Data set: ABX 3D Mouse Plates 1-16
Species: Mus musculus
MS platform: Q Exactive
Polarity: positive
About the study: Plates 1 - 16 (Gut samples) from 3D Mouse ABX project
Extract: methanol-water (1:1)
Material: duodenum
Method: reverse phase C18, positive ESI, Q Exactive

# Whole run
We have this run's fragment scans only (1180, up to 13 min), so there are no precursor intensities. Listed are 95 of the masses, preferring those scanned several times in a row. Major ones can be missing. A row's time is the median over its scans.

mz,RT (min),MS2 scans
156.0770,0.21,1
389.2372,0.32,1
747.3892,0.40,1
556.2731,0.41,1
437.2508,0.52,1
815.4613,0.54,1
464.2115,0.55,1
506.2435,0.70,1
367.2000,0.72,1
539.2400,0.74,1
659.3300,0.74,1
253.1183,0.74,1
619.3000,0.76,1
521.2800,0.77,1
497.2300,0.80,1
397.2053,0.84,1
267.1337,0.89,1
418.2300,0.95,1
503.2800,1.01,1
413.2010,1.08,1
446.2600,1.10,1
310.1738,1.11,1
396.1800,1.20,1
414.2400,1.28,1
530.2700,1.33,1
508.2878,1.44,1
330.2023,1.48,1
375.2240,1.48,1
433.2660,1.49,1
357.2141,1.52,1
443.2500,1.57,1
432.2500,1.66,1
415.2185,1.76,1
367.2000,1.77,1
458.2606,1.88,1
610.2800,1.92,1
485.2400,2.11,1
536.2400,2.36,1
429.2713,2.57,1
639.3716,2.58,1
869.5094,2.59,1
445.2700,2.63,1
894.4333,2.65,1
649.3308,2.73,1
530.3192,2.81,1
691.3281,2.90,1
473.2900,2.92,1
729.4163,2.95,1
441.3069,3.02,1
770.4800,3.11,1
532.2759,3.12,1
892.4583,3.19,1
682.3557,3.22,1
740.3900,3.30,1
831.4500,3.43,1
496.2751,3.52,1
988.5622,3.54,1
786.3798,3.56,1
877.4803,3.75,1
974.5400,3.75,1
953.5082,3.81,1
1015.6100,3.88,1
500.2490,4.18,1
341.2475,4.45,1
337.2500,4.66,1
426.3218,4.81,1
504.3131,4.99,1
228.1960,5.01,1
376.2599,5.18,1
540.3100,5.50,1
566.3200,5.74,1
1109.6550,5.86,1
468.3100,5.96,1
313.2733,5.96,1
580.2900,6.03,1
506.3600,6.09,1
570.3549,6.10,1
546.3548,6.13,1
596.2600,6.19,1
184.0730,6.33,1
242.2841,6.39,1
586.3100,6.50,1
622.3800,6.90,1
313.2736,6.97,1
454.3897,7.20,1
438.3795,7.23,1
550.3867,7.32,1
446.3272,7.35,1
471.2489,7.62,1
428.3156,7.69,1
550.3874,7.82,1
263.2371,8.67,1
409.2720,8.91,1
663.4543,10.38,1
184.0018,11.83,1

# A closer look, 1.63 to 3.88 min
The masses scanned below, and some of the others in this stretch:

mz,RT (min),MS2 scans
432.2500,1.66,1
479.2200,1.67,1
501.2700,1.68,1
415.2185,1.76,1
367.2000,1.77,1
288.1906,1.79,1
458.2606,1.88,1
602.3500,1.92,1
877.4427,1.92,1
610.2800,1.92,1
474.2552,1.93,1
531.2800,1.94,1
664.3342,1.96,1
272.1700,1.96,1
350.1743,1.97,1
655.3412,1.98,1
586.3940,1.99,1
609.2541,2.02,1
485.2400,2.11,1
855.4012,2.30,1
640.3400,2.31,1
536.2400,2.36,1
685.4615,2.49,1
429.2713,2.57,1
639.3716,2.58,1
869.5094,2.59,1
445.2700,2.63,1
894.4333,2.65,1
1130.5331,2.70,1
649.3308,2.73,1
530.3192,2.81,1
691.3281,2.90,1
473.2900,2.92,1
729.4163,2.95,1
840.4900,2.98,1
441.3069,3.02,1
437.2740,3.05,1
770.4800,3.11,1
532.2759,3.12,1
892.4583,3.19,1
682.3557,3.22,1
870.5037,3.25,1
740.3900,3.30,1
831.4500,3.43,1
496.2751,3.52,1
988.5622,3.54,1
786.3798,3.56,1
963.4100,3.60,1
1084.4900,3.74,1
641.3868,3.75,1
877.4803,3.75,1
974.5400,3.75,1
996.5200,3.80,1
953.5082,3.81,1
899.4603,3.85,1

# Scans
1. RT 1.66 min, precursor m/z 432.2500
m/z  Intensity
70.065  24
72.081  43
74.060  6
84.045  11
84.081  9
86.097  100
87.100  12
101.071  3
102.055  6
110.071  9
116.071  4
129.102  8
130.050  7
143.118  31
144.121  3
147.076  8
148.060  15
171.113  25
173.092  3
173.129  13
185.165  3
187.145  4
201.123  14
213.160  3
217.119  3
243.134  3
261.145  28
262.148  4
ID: Low-mass fragments fit 147.076 C5H11N2O3+, 143.118 C7H15N2O+, 130.050 C5H8NO3+, 110.071 C5H8N3+, 102.055 C4H8NO2+, 86.097 C5H12N+, 84.081 C5H10N+, 84.045 C4H6NO+, 74.060 C3H8NO+, 72.081 C4H10N+, 70.065 C4H8N+. Tentative formulas, best first: C23H34N3O5+ 0.40.

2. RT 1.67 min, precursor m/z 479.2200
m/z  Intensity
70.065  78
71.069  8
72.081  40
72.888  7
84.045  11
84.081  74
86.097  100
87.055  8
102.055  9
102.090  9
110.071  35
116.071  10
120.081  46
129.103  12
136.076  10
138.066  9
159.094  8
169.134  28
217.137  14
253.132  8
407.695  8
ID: Ion formula probably C19H32N6NaO7+. Another ion of the same compound would help confirm this.
Fragment ions:
  m/z 70.065 C4H8N+
  m/z 72.081 C4H10N+
  m/z 84.045 C4H6NO+
  m/z 84.081 C5H10N+
  m/z 86.097 C5H12N+
  m/z 87.055 C3H7N2O+
  m/z 102.055 C4H8NO2+
  m/z 110.071 C5H8N3+
  m/z 116.071 C5H10NO2+
  m/z 120.081 C8H10N+
  m/z 136.076 C8H10NO+
  m/z 138.066 C6H8N3O+
  m/z 169.134 C9H17N2O+
  m/z 253.132 C14H18N2NaO+

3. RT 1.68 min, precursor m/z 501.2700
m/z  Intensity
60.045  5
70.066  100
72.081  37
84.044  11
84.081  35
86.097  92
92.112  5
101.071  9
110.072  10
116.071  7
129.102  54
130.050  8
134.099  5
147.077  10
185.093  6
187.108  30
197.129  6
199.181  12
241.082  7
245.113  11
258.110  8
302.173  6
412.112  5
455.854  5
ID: Low-mass fragments fit 147.077 C5H11N2O3+, 130.050 C5H8NO3+, 116.071 C5H10NO2+, 110.072 C5H8N3+, 101.071 C4H9N2O+, 86.097 C5H12N+, 84.081 C5H10N+, 84.044 C4H6NO+, 72.081 C4H10N+, 70.066 C4H8N+, 60.045 C2H6NO+.

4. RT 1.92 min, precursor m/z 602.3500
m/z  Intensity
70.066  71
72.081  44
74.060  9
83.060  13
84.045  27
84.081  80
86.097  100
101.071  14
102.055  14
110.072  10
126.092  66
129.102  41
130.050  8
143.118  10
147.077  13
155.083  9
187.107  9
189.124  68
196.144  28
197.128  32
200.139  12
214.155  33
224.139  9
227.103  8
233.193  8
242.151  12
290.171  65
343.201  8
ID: Low-mass fragments fit 147.077 C5H11N2O3+, 143.118 C7H15N2O+, 130.050 C5H8NO3+, 126.092 C7H12NO+, 102.055 C4H8NO2+, 101.071 C4H9N2O+, 86.097 C5H12N+, 84.081 C5H10N+, 84.045 C4H6NO+, 83.060 C4H7N2+, 74.060 C3H8NO+, 72.081 C4H10N+, 70.066 C4H8N+.

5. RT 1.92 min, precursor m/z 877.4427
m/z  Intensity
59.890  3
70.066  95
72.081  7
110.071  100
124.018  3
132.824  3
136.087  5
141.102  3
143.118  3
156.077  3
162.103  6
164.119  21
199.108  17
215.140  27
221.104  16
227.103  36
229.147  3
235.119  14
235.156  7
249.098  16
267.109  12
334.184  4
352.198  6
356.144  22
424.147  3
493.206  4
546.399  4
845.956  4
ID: Low-mass fragments fit 162.103 C9H12N3+, 110.071 C5H8N3+, 72.081 C4H10N+, 70.066 C4H8N+.

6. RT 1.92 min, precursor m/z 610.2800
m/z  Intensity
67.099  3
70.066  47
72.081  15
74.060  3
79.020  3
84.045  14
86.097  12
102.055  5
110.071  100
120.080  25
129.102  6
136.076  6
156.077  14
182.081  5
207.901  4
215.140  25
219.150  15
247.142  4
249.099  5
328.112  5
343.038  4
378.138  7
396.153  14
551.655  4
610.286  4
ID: Low-mass fragments fit 156.077 C6H10N3O2+, 136.076 C8H10NO+, 120.080 C8H10N+, 110.071 C5H8N3+, 86.097 C5H12N+, 84.045 C4H6NO+, 72.081 C4H10N+, 70.066 C4H8N+.

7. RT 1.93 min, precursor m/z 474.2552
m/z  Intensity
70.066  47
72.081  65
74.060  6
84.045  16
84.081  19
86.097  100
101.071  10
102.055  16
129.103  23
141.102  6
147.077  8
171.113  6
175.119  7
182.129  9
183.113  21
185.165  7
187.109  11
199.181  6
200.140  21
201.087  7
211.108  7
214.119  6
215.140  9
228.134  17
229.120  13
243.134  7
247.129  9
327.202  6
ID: Ion C20H36N5O8+, likely [M+H]+ of C20H35N5O8; structure open. A better scan would help confirm this.
Fragment ions:
  m/z 70.066 C4H8N+
  m/z 72.081 C4H10N+
  m/z 74.060 C3H8NO+
  m/z 84.045 C4H6NO+
  m/z 84.081 C5H10N+
  m/z 86.097 C5H12N+
  m/z 101.071 C4H9N2O+
  m/z 102.055 C4H8NO2+
  m/z 141.102 C7H13N2O+
  m/z 147.077 C5H11N2O3+
  m/z 171.113 C8H15N2O2+
  m/z 175.119 C6H15N4O2+
  m/z 182.129 C9H16N3O+
  m/z 183.113 C9H15N2O2+
  m/z 185.165 C10H21N2O+
  m/z 187.109 C8H15N2O3+
  m/z 199.181 C11H23N2O+
  m/z 200.140 C9H18N3O2+
  m/z 201.087 C8H13N2O4+
  m/z 211.108 C10H15N2O3+
  m/z 214.119 C9H16N3O3+
  m/z 215.140 C10H19N2O3+
  m/z 228.134 C10H18N3O3+
  m/z 229.120 C10H17N2O4+
  m/z 243.134 C11H19N2O4+
  m/z 247.129 C10H19N2O5+

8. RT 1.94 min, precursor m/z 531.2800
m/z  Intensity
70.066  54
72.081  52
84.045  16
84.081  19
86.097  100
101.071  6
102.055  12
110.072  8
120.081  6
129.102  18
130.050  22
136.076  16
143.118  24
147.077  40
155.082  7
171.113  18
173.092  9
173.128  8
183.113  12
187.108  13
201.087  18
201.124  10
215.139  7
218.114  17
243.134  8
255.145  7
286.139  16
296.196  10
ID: Low-mass fragments fit 173.092 C7H13N2O3+, 155.082 C7H11N2O2+, 147.077 C5H11N2O3+, 143.118 C7H15N2O+, 130.050 C5H8NO3+, 120.081 C8H10N+, 102.055 C4H8NO2+, 101.071 C4H9N2O+, 86.097 C5H12N+, 84.081 C5H10N+, 84.045 C4H6NO+, 72.081 C4H10N+, 70.066 C4H8N+.

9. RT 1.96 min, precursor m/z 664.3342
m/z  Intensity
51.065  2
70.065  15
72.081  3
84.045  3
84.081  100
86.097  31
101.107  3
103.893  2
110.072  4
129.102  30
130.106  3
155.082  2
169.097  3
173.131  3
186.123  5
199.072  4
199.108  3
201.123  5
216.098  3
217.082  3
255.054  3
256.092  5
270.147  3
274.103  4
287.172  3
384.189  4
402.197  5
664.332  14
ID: Ion formula probably C30H46N7O10+. Another ion of the same compound would help confirm this.
Fragment ions:
  m/z 70.065 C4H8N+
  m/z 84.081 C5H10N+
  m/z 86.097 C5H12N+
  m/z 110.072 C5H8N3+
  m/z 186.123 C8H16N3O2+
  m/z 201.123 C9H17N2O3+
  m/z 256.092 C10H14N3O5+
  m/z 402.197 C16H28N5O7+
  m/z 664.332 precursor

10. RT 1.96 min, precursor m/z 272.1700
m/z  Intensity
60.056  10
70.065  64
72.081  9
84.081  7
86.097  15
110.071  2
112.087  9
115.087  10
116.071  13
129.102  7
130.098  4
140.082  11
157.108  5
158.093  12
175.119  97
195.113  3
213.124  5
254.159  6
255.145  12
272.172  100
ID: Tentatively Prolylarginine, N=C(N)NCCCC(NC(=O)C1CCCN1)C(=O)O or a related isomer (C11H21N5O3, [M+H]+).
Fragment ions:
  m/z 70.065 C4H8N+
  m/z 72.081 C4H10N+
  m/z 84.081 C5H10N+
  m/z 86.097 C5H12N+
  m/z 112.087 C5H10N3+
  m/z 115.087 C5H11N2O+
  m/z 116.071 C5H10NO2+
  m/z 140.082 C6H10N3O+
  m/z 157.108 C6H13N4O+
  m/z 158.093 C6H12N3O2+
  m/z 175.119 C6H15N4O2+ (loss of C5H7NO)
  m/z 213.124 C10H17N2O3+ (loss of CH5N3)
  m/z 255.145 C11H19N4O3+ (loss of NH3)
  m/z 272.172 precursor

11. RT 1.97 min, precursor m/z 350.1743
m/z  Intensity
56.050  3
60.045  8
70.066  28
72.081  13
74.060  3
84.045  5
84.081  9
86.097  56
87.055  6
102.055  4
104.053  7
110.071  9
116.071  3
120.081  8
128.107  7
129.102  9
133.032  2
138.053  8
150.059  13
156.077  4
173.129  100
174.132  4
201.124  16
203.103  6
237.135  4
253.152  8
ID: Ion C14H28N3O5S+, likely [M+H]+ of C14H27N3O5S; structure open.
Fragment ions:
  m/z 60.045 C2H6NO+
  m/z 70.066 C4H8N+
  m/z 72.081 C4H10N+
  m/z 84.045 C4H6NO+
  m/z 84.081 C5H10N+
  m/z 86.097 C5H12N+
  m/z 87.055 C3H7N2O+
  m/z 104.053 C4H10NS+
  m/z 110.071 C5H8N3+
  m/z 120.081 C8H10N+
  m/z 128.107 C7H14NO+
  m/z 150.059 C5H12NO2S+
  m/z 173.129 C8H17N2O2+
  m/z 201.124 C9H17N2O3+
  m/z 203.103 C8H15N2O4+

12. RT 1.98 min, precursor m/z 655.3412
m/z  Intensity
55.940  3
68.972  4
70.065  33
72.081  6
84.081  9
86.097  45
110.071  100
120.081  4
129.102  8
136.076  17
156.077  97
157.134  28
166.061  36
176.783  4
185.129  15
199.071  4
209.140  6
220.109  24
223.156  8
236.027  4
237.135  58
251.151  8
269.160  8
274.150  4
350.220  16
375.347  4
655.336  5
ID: Ion formula probably C28H47N8O10+.
Fragment ions:
  m/z 70.065 C4H8N+
  m/z 72.081 C4H10N+
  m/z 84.081 C5H10N+
  m/z 86.097 C5H12N+
  m/z 110.071 C5H8N3+
  m/z 120.081 C8H10N+
  m/z 136.076 C8H10NO+
  m/z 156.077 C6H10N3O2+
  m/z 157.134 C8H17N2O+
  m/z 166.061 C7H8N3O2+
  m/z 185.129 C9H17N2O2+
  m/z 199.071 C8H11N2O4+
  m/z 220.109 C11H14N3O2+
  m/z 223.156 C11H19N4O+
  m/z 237.135 C11H17N4O2+
  m/z 251.151 C12H19N4O2+
  m/z 350.220 C17H28N5O3+
  m/z 655.336 precursor

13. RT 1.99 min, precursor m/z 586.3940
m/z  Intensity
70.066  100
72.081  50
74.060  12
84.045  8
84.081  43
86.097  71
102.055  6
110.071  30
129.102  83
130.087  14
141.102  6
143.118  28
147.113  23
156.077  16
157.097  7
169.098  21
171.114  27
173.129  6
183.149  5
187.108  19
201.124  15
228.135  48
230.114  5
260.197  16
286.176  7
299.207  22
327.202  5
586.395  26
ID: Tentatively CCC(C)C(NC(=O)C(CC(C)C)NC(=O)CNC(=O)C(N)C(C)C)C(=O)NCC(=O)NC(CCCCN)C(=O)O or a related isomer (C27H51N7O7, [M+H]+).
Fragment ions:
  m/z 70.066 C4H8N+
  m/z 72.081 C4H10N+
  m/z 74.060 C3H8NO+
  m/z 84.045 C4H6NO+
  m/z 84.081 C5H10N+
  m/z 86.097 C5H12N+
  m/z 102.055 C4H8NO2+
  m/z 110.071 C5H8N3+
  m/z 130.087 C6H12NO2+
  m/z 141.102 C7H13N2O+
  m/z 143.118 C7H15N2O+
  m/z 147.113 C6H15N2O2+
  m/z 156.077 C6H10N3O2+
  m/z 157.097 C7H13N2O2+
  m/z 169.098 C8H13N2O2+
  m/z 171.114 C8H15N2O2+
  m/z 173.129 C8H17N2O2+
  m/z 183.149 C10H19N2O+
  m/z 187.108 C8H15N2O3+
  m/z 201.124 C9H17N2O3+
  m/z 228.135 C10H18N3O3+
  m/z 260.197 C12H26N3O3+
  m/z 286.176 C13H24N3O4+
  m/z 586.395 precursor

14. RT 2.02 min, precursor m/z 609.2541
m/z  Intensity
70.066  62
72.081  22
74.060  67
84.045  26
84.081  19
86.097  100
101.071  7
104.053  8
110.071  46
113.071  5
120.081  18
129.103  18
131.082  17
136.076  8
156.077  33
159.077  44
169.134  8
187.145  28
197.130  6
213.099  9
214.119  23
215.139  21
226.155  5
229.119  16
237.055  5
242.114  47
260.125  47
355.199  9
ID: Ion formula probably C23H41N6O11S+.
Fragment ions:
  m/z 70.066 C4H8N+
  m/z 72.081 C4H10N+
  m/z 74.060 C3H8NO+
  m/z 84.045 C4H6NO+
  m/z 84.081 C5H10N+
  m/z 86.097 C5H12N+
  m/z 101.071 C4H9N2O+
  m/z 104.053 C4H10NS+
  m/z 110.071 C5H8N3+
  m/z 113.071 C5H9N2O+
  m/z 120.081 C8H10N+
  m/z 131.082 C5H11N2O2+
  m/z 136.076 C8H10NO+
  m/z 156.077 C6H10N3O2+
  m/z 159.077 C6H11N2O3+
  m/z 169.134 C9H17N2O+
  m/z 187.145 C9H19N2O2+
  m/z 214.119 C9H16N3O3+
  m/z 215.139 C10H19N2O3+
  m/z 226.155 C11H20N3O2+
  m/z 242.114 C10H16N3O4+
  m/z 260.125 C10H18N3O5+
  m/z 355.199 C16H27N4O5+

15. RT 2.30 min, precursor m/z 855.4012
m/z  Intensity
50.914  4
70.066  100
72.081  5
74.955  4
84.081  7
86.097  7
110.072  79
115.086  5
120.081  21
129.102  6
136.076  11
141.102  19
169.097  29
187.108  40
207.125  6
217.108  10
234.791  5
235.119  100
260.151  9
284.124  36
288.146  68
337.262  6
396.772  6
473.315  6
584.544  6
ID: Low-mass fragments fit 169.097 C8H13N2O2+, 141.102 C7H13N2O+, 120.081 C8H10N+, 115.086 C5H11N2O+, 110.072 C5H8N3+, 86.097 C5H12N+, 84.081 C5H10N+, 70.066 C4H8N+.

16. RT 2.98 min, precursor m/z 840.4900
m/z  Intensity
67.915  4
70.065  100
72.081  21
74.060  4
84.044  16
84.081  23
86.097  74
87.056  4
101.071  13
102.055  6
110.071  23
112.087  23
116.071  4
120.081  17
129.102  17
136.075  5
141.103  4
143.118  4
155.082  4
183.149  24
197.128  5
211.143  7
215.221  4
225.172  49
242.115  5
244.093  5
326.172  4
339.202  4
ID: Low-mass fragments fit 120.081 C8H10N+, 112.087 C5H10N3+, 110.071 C5H8N3+, 102.055 C4H8NO2+, 101.071 C4H9N2O+, 86.097 C5H12N+, 84.081 C5H10N+, 84.044 C4H6NO+, 72.081 C4H10N+, 70.065 C4H8N+.

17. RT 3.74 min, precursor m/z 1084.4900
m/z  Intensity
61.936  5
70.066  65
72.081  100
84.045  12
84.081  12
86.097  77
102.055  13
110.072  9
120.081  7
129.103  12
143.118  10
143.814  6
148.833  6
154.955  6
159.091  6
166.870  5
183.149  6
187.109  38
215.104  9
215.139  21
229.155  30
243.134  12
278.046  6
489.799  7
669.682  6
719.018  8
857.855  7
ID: Low-mass fragments fit 143.118 C7H15N2O+, 120.081 C8H10N+, 102.055 C4H8NO2+, 86.097 C5H12N+, 84.081 C5H10N+, 84.045 C4H6NO+, 72.081 C4H10N+, 70.066 C4H8N+.

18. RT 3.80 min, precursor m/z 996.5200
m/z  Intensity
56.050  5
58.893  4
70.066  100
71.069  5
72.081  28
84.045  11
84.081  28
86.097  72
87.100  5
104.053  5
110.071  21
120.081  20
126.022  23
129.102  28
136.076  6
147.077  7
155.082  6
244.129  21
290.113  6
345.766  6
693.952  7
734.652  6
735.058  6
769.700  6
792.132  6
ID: Low-mass fragments fit 155.082 C7H11N2O2+, 147.077 C5H11N2O3+, 136.076 C8H10NO+, 120.081 C8H10N+, 110.071 C5H8N3+, 86.097 C5H12N+, 84.081 C5H10N+, 84.045 C4H6NO+, 72.081 C4H10N+, 70.066 C4H8N+, 56.050 C3H6N+.

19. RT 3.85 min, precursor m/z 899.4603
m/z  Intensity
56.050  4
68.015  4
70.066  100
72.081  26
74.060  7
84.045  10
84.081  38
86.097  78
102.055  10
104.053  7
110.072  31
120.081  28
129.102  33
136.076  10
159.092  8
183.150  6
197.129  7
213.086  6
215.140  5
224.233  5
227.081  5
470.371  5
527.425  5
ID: Low-mass fragments fit 159.092 C10H11N2+, 136.076 C8H10NO+, 120.081 C8H10N+, 110.072 C5H8N3+, 102.055 C4H8NO2+, 86.097 C5H12N+, 84.081 C5H10N+, 84.045 C4H6NO+, 74.060 C3H8NO+, 72.081 C4H10N+, 70.066 C4H8N+.

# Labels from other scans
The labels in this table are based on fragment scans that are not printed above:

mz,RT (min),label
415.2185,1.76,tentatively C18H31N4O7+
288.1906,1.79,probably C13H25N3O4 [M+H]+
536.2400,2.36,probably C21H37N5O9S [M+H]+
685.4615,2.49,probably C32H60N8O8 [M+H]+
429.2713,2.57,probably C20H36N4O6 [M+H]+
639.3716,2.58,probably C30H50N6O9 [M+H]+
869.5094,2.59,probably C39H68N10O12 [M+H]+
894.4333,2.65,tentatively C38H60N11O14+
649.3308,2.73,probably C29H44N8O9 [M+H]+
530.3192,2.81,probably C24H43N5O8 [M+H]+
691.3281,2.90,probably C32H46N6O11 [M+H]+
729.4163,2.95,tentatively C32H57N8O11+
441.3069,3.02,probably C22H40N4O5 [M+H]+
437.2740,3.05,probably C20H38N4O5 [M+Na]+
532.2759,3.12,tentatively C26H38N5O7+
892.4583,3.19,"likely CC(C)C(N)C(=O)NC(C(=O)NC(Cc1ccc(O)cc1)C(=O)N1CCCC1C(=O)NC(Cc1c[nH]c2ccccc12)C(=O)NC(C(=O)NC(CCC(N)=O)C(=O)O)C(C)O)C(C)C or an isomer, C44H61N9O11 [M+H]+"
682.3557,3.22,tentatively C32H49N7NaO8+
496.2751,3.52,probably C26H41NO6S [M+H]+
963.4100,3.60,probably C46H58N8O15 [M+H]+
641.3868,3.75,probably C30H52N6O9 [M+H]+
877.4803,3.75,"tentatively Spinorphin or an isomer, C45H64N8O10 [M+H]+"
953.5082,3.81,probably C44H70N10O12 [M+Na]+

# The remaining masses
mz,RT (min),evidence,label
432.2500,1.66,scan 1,unknown
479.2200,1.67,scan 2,tentatively C19H32N6NaO7+
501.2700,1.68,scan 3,unknown
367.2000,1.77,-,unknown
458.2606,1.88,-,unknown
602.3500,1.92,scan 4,unknown
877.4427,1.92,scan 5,unknown
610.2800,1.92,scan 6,unknown
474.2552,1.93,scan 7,probably C20H35N5O8 [M+H]+
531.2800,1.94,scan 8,unknown
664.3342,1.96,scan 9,tentatively C30H46N7O10+
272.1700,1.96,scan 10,"tentatively Prolylarginine or an isomer, C11H21N5O3 [M+H]+"
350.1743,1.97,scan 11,probably C14H27N3O5S [M+H]+
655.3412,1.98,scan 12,tentatively C28H47N8O10+
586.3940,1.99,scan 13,"tentatively CCC(C)C(NC(=O)C(CC(C)C)NC(=O)CNC(=O)C(N)C(C)C)C(=O)NCC(=O)NC(CCCCN)C(=O)O or an isomer, C27H51N7O7 [M+H]+"
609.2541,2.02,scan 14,tentatively C23H41N6O11S+
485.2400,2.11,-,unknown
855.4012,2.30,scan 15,unknown
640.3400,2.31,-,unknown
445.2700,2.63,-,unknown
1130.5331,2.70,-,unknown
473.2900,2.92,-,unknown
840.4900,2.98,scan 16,unknown
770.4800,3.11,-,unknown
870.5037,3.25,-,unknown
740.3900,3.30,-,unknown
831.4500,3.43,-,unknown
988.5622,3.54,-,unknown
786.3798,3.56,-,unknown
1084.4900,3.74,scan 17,unknown
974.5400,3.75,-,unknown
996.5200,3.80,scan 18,unknown
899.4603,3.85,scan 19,unknown